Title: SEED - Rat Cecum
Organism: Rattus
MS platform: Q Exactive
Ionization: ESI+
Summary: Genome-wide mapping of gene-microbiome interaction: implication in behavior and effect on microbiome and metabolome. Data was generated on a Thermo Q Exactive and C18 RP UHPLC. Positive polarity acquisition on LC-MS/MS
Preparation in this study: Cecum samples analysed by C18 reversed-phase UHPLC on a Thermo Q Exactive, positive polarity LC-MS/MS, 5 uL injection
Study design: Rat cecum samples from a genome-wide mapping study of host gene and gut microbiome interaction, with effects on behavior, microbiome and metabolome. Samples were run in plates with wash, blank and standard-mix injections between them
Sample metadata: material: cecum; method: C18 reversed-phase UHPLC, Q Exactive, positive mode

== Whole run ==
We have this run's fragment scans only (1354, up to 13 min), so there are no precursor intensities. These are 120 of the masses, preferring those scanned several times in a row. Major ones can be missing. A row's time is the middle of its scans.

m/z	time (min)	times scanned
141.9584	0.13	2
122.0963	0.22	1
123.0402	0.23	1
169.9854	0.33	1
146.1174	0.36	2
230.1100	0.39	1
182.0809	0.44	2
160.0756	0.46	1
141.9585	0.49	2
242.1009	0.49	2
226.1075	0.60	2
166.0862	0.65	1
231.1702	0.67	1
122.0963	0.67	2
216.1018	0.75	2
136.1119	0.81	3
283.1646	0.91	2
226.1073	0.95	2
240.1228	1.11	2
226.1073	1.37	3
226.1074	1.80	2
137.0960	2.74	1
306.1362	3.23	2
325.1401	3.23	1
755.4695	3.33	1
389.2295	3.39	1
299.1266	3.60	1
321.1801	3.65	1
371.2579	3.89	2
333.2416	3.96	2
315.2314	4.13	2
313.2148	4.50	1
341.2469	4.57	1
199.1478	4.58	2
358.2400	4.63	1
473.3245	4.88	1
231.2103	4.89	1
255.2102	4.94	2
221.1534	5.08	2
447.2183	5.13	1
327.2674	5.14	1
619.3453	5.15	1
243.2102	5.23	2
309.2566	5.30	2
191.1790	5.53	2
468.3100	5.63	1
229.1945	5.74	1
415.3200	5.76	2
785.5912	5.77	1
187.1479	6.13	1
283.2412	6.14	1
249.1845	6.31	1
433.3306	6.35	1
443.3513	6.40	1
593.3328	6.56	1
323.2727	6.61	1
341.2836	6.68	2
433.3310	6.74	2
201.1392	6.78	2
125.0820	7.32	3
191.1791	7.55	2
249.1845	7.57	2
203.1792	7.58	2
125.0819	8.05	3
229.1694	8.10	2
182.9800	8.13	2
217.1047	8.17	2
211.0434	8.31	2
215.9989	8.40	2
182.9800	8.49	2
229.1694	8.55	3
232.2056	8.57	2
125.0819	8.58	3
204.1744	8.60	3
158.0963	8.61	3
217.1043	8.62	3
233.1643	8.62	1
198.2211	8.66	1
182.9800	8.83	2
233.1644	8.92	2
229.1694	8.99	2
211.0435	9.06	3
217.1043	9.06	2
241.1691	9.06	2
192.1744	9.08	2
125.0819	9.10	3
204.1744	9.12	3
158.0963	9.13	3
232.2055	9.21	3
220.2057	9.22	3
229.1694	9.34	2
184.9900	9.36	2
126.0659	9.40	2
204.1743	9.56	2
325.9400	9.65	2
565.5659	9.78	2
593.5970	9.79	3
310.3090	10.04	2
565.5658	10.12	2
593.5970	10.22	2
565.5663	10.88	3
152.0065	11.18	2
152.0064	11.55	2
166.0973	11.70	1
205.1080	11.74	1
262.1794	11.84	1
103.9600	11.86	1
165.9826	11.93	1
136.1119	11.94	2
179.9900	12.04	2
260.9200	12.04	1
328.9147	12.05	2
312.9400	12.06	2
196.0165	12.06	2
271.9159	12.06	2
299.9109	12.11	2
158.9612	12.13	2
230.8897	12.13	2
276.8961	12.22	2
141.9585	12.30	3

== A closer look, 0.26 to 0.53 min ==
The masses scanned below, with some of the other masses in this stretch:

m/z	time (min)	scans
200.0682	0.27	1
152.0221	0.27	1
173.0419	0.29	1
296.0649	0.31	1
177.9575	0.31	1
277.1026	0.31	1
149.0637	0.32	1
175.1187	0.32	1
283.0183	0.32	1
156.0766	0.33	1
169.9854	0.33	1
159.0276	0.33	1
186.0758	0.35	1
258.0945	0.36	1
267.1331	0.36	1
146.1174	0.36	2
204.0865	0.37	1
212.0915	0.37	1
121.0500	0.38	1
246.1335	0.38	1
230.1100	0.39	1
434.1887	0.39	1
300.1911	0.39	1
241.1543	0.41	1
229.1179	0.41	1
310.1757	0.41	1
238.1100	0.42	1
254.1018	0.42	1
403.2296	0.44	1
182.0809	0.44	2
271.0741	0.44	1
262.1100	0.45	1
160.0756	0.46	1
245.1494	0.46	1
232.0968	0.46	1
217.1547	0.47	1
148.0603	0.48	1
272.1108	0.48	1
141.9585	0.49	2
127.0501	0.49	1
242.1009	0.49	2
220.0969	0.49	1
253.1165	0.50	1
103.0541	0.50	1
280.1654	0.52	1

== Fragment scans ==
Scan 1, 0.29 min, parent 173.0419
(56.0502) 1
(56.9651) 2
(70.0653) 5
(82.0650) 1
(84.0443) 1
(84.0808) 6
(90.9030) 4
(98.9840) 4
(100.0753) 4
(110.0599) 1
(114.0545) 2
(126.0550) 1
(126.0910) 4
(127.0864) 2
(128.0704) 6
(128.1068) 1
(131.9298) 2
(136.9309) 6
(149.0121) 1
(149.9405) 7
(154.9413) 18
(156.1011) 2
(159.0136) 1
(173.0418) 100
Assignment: No formula scored well. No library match.

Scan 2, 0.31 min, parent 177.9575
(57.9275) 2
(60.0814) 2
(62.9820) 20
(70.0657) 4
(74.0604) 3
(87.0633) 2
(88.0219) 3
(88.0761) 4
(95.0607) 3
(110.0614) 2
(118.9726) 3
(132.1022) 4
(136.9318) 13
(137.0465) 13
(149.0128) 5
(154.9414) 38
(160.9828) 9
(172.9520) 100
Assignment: Likely inorganic or metal-containing ion. This scan alone may not settle the call.

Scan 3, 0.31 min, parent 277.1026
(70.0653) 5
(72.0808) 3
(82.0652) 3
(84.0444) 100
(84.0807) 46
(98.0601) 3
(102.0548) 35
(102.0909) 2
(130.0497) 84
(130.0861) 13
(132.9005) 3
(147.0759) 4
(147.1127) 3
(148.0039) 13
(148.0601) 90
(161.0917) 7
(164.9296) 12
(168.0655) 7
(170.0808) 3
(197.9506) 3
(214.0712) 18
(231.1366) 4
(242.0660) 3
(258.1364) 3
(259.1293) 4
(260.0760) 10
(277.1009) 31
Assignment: [M+H]+ of C10H16N2O7, probably .gamma.-Glutamyl-L-glutamic Acid, NC(CCC(=O)NC(CCC(=O)O)C(=O)O)C(=O)O.
Candidates for C10H16N2O7 [M+H]+, with the chance of each: .gamma.-Glutamyl-L-glutamic Acid, NC(CCC(=O)NC(CCC(=O)O)C(=O)O)C(=O)O 80%; Glu-glu, NC(CCC(=O)O)C(=O)NC(CCC(=O)O)C(=O)O 5%; not listed 15%
Fragment ions: m/z 70.0653 C4H8N+; m/z 84.0444 C4H6NO+; m/z 84.0807 C5H10N+; m/z 102.0548 C4H8NO2+ (piece *CCC(N)C(=O)O); m/z 130.0497 C5H8NO3+ (piece *C(=O)CCC(N)C(=O)O); m/z 130.0861 C6H12NO2+; m/z 148.0601 C5H10NO4+ (piece *NC(CCC(=O)O)C(=O)O); m/z 161.0917 C6H13N2O3+; m/z 168.0655 C8H10NO3+; m/z 214.0712 C9H12NO5+ loss of CH5NO2; m/z 260.0760 C10H14NO7+ loss of NH3; m/z 277.1009 C10H17N2O7+ (precursor)

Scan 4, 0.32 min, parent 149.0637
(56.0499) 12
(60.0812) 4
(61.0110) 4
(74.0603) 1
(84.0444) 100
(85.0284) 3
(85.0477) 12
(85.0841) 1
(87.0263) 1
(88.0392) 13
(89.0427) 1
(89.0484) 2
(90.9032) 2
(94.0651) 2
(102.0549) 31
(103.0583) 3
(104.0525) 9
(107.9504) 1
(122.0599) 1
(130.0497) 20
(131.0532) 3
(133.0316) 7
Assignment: Best structure, with high confidence: glutamic acid, NC(CCC(=O)O)C(=O)O (C5H9NO4, [M+H]+). Likely class: Carboxylic acids and derivatives. What was isolated is the M+1 isotope of that ion.

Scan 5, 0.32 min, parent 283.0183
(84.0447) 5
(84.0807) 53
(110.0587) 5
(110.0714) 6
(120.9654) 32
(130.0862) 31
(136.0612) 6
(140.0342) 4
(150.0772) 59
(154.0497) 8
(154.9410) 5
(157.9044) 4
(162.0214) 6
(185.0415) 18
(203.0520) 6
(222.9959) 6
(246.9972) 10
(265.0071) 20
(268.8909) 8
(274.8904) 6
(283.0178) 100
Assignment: Losses from the precursor: H2O to 265.0071, 2 H2O to 246.9972, H3PO4 to 185.0415, C6H10O5 to 120.9654. Small ions: 140.0342 C6H6NO3+. No formula scored well. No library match.

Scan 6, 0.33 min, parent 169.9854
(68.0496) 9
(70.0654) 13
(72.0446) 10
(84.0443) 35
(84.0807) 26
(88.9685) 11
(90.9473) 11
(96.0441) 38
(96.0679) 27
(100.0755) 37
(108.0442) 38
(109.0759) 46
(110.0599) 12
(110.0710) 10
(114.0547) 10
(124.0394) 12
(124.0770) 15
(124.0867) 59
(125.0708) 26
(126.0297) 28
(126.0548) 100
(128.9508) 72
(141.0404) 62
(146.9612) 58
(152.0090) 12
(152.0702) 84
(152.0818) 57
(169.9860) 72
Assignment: No formula scored well. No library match.

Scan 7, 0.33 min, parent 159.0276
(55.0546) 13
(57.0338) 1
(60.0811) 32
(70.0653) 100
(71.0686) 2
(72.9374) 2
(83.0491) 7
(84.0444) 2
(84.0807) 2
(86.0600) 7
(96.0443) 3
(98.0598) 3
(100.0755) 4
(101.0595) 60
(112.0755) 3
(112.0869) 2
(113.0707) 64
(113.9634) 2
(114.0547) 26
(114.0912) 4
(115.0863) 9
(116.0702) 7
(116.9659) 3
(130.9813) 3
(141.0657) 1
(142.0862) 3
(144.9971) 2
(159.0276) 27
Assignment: Tentative composition C5H4N4NaO+. Possibly formed in the source. Much of the strong signal is not assigned to this ion.

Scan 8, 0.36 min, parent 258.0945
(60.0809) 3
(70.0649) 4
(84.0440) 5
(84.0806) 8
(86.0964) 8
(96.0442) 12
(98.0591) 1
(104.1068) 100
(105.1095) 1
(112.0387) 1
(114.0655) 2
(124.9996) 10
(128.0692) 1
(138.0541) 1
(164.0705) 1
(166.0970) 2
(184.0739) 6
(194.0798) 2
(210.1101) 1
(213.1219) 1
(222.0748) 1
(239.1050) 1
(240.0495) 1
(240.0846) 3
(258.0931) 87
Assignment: Tentative composition C9H17NNaO6+. Another ion of the same compound would help confirm this.
Fragment ions: m/z 70.0649 C4H8N+; m/z 84.0440 C4H6NO+; m/z 84.0806 C5H10N+; m/z 86.0964 C5H12N+; m/z 96.0442 C5H6NO+; m/z 104.1068 C5H14NO+; m/z 258.0931 C9H17NNaO6+ (precursor)

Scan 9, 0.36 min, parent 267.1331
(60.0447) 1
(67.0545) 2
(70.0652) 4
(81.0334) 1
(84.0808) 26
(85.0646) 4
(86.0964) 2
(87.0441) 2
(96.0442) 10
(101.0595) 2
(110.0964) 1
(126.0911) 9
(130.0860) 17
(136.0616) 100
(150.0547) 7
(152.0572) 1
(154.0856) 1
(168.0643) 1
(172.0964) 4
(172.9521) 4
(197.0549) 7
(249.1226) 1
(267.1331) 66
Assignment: The ion is C13H19N2O4+. Another ion of the same compound would help confirm this.

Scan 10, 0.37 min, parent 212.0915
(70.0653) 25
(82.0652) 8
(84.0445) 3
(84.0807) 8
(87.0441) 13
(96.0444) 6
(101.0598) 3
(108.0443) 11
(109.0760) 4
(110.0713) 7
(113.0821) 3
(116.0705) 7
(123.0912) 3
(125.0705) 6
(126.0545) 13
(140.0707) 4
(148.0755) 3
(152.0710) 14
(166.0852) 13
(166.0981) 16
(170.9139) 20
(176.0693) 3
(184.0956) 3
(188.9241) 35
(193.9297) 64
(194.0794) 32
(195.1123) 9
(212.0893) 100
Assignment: Losses from the precursor: CH2O2 to 166.0852, C2H4O2 to 152.0710. Small ions: 152.0710 C8H10NO2+, 140.0707 C7H10NO2+, 126.0545 C6H8NO2+, 116.0705 C5H10NO2+, 110.0713 C5H8N3+, 109.0760 C6H9N2+, 108.0443 C6H6NO+, 96.0444 C5H6NO+, 87.0441 C4H7O2+, 84.0807 C5H10N+, 82.0652 C5H8N+, 70.0653 C4H8N+. Commonly read as 70.0653 (proline immonium), though other structures fit. No formula scored well. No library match.

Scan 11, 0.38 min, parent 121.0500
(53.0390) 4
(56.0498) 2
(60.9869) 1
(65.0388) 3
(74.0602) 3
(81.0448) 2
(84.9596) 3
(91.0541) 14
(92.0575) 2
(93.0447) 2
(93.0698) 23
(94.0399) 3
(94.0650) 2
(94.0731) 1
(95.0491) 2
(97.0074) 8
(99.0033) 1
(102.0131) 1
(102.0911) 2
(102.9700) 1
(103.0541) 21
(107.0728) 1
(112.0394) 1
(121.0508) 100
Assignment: Losses from the precursor: HCN to 94.0399. Small ions: 94.0399 C4H4N3+, 93.0447 C5H5N2+, 56.0498 C3H6N+, 53.0390 C4H5+. No formula scored well. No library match.

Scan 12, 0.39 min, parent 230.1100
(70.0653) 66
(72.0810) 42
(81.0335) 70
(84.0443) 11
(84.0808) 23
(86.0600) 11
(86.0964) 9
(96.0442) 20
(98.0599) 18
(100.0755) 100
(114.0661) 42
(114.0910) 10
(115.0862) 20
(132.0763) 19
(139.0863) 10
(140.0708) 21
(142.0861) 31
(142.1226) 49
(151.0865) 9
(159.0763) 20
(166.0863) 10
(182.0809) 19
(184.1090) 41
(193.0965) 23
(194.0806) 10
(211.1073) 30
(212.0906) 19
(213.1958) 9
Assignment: Small ions: 115.0862 C5H11N2O+, 100.0755 C5H10NO+, 86.0600 C4H8NO+, 72.0810 C4H10N+, 70.0653 C4H8N+. Commonly read as 70.0653 (proline immonium), though other structures fit. No formula scored well. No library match.

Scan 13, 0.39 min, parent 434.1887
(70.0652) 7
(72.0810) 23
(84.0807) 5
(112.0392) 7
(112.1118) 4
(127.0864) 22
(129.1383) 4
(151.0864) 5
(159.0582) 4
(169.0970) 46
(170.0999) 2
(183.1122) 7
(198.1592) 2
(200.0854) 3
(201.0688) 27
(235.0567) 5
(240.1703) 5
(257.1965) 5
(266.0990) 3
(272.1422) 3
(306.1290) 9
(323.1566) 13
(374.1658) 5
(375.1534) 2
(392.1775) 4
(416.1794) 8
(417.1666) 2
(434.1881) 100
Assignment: C17H32N5O4S2+; most likely C17H31N5O4S2 as [M+H]+. No structure assigned. Likely class: Carboxylic acids and derivatives.
Fragment ions: m/z 70.0652 C4H8N+; m/z 72.0810 C4H10N+; m/z 84.0807 C5H10N+; m/z 112.0392 C5H6NO2+; m/z 112.1118 C7H14N+; m/z 127.0864 C6H11N2O+; m/z 129.1383 C7H17N2+; m/z 151.0864 C8H11N2O+; m/z 159.0582 C6H11N2OS+; m/z 169.0970 C8H13N2O2+; m/z 183.1122 C9H15N2O2+; m/z 198.1592 C10H20N3O+; m/z 200.0854 C8H14N3OS+; m/z 240.1703 C12H22N3O2+; m/z 257.1965 C12H25N4O2+; m/z 266.0990 C9H20N3O2S2+; m/z 272.1422 C12H22N3O2S+; m/z 306.1290 C12H24N3O2S2+; m/z 323.1566 C12H27N4O2S2+; m/z 392.1775 C15H30N5O3S2+ loss of C2H2O; m/z 416.1794 C17H30N5O3S2+ loss of H2O; m/z 434.1881 C17H32N5O4S2+ (precursor)

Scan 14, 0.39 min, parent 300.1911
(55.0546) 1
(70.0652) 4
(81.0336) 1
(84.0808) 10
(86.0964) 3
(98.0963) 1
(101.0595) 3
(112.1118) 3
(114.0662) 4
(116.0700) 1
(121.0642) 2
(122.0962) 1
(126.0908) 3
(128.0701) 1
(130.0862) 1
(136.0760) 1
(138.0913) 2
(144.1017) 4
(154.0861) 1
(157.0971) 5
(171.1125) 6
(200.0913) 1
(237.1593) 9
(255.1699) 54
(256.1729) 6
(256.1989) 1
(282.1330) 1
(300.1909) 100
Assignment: Tentative composition C14H26N3O4+. Another ion of the same compound would help confirm this.
Fragment ions: m/z 70.0652 C4H8N+; m/z 84.0808 C5H10N+; m/z 86.0964 C5H12N+; m/z 101.0595 C5H9O2+; m/z 112.1118 C7H14N+; m/z 114.0662 C4H8N3O+; m/z 121.0642 C8H9O+; m/z 126.0908 C7H12NO+; m/z 144.1017 C7H14NO2+; m/z 157.0971 C7H13N2O2+; m/z 171.1125 C8H15N2O2+; m/z 237.1593 C13H21N2O2+ loss of CH5NO2; m/z 255.1699 C13H23N2O3+ loss of CH3NO; m/z 300.1909 C14H26N3O4+ (precursor)

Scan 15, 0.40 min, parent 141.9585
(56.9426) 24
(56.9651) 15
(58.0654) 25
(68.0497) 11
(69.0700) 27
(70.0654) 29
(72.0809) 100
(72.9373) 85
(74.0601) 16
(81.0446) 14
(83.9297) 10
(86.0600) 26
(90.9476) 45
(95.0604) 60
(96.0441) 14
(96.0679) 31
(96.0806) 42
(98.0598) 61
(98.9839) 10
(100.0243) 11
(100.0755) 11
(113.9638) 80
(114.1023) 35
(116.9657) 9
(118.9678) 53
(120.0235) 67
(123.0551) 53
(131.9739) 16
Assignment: Reads as iron adduct ion (FeC3H4NO2+). This scan alone may not settle the call.

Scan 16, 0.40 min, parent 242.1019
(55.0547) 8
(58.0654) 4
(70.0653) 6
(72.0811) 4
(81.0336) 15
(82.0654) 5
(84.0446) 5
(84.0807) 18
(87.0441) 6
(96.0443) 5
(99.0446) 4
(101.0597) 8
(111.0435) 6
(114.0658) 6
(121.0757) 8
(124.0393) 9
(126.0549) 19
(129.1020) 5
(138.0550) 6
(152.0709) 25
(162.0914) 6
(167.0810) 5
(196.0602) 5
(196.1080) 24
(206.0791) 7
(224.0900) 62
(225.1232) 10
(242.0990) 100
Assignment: Small ions: 152.0709 C8H10NO2+, 138.0550 C7H8NO2+, 126.0549 C6H8NO2+, 124.0393 C6H6NO2+, 121.0757 C7H9N2+, 114.0658 C4H8N3O+, 101.0597 C5H9O2+, 96.0443 C5H6NO+, 87.0441 C4H7O2+, 84.0807 C5H10N+, 84.0446 C4H6NO+, 82.0654 C5H8N+, 81.0336 C5H5O+, 72.0811 C4H10N+, 70.0653 C4H8N+, 58.0654 C3H8N+, 55.0547 C4H7+. Commonly read as 84.0807 (lysine or pipecolate immonium), though other structures fit. No formula scored well. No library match.

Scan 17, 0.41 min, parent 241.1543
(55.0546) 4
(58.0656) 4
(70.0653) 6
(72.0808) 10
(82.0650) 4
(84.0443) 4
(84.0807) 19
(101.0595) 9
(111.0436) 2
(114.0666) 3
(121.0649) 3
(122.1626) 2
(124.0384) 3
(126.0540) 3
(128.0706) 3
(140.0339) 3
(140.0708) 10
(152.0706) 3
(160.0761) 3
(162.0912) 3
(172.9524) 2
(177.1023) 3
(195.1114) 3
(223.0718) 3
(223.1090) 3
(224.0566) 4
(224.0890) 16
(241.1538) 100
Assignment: Tentative composition C12H21N2O3+. This scan alone may not settle the call.
Fragment ions: m/z 55.0546 C4H7+; m/z 58.0656 C3H8N+; m/z 70.0653 C4H8N+; m/z 72.0808 C4H10N+; m/z 82.0650 C5H8N+; m/z 84.0443 C4H6NO+; m/z 84.0807 C5H10N+; m/z 101.0595 C5H9O2+; m/z 111.0436 C6H7O2+; m/z 121.0649 C8H9O+; m/z 124.0384 C6H6NO2+; m/z 126.0540 C6H8NO2+; m/z 128.0706 C6H10NO2+; m/z 140.0339 C6H6NO3+; m/z 140.0708 C7H10NO2+; m/z 152.0706 C8H10NO2+ loss of C4H11NO; m/z 160.0761 C10H10NO+; m/z 162.0912 C10H12NO+; m/z 177.1023 C10H13N2O+; m/z 241.1538 C12H21N2O3+ (precursor)

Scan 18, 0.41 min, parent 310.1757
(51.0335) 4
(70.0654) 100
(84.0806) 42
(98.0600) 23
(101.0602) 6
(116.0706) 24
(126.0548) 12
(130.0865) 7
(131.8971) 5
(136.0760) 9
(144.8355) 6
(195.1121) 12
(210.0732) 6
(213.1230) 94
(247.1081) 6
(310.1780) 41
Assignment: Likely Pro-Pro-Pro, O=C(O)C1CCCN1C(=O)C1CCCN1C(=O)C1CCCN1 or a close isomer (C15H23N3O4, [M+H]+). Likely class: Polypeptides.
Fragment ions: m/z 70.0654 C4H8N+; m/z 84.0806 C5H10N+; m/z 98.0600 C5H8NO+; m/z 101.0602 C5H9O2+; m/z 116.0706 C5H10NO2+; m/z 126.0548 C6H8NO2+; m/z 130.0865 C6H12NO2+; m/z 136.0760 C8H10NO+; m/z 195.1121 C10H15N2O2+; m/z 213.1230 C10H17N2O3+ loss of C5H7NO; m/z 247.1081 C13H15N2O3+; m/z 310.1780 C15H24N3O4+ (precursor)

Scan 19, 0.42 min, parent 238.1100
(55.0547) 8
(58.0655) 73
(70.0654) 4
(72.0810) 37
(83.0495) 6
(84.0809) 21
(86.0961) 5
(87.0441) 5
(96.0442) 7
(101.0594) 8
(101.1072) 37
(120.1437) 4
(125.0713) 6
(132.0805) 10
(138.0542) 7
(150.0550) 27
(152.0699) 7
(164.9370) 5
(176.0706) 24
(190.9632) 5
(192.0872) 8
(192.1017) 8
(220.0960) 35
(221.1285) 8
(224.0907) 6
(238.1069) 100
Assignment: Tentative composition C12H16NO4+.
Fragment ions: m/z 55.0547 C4H7+; m/z 58.0655 C3H8N+; m/z 70.0654 C4H8N+; m/z 72.0810 C4H10N+; m/z 83.0495 C5H7O+; m/z 84.0809 C5H10N+; m/z 86.0961 C5H12N+; m/z 87.0441 C4H7O2+; m/z 96.0442 C5H6NO+; m/z 101.0594 C5H9O2+; m/z 132.0805 C9H10N+; m/z 138.0542 C7H8NO2+; m/z 150.0550 C8H8NO2+ loss of C4H8O2; m/z 152.0699 C8H10NO2+ loss of C4H6O2; m/z 176.0706 C10H10NO2+ loss of C2H6O2; m/z 192.1017 C11H14NO2+ loss of CH2O2; m/z 220.0960 C12H14NO3+ loss of H2O; m/z 224.0907 C11H14NO4+ loss of CH2; m/z 238.1069 C12H16NO4+ (precursor)

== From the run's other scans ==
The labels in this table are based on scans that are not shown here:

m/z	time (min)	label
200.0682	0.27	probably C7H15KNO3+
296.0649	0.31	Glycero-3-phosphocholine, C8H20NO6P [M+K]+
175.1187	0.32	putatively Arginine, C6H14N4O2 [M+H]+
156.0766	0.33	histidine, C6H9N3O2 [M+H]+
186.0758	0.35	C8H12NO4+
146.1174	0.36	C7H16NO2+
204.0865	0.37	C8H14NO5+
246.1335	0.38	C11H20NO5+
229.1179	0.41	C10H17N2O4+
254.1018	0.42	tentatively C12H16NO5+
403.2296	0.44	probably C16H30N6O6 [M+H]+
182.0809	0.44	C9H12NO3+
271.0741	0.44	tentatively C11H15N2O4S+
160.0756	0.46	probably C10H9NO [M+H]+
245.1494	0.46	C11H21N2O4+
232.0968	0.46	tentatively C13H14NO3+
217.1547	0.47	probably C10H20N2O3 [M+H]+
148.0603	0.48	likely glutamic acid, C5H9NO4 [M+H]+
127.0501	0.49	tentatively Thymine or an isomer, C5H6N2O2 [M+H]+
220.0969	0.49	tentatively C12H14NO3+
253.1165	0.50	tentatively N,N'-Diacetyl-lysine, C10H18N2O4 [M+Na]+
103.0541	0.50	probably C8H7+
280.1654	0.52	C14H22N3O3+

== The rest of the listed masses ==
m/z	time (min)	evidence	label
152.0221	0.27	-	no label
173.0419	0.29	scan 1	no label
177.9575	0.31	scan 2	probably an inorganic or metal-containing ion
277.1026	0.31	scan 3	likely .gamma.-Glutamyl-L-glutamic Acid, C10H16N2O7 [M+H]+
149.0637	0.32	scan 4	perhaps an isotope peak of C5H10NO4+
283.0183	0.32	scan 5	no label
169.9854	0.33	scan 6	no label
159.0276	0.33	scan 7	tentatively C5H4N4NaO+ (the spectrum may be mixed)
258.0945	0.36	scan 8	tentatively C9H17NNaO6+
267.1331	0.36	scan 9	probably C13H19N2O4+
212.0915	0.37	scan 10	no label
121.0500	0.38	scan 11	no label
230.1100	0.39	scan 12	no label
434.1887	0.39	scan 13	probably C17H31N5O4S2 [M+H]+
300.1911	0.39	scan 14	tentatively C14H26N3O4+
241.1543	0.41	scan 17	tentatively C12H21N2O3+
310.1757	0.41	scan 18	likely Pro-Pro-Pro or an isomer, C15H23N3O4 [M+H]+
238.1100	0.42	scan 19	tentatively C12H16NO4+
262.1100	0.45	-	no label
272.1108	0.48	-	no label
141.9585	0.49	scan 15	probably an iron adduct ion
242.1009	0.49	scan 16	no label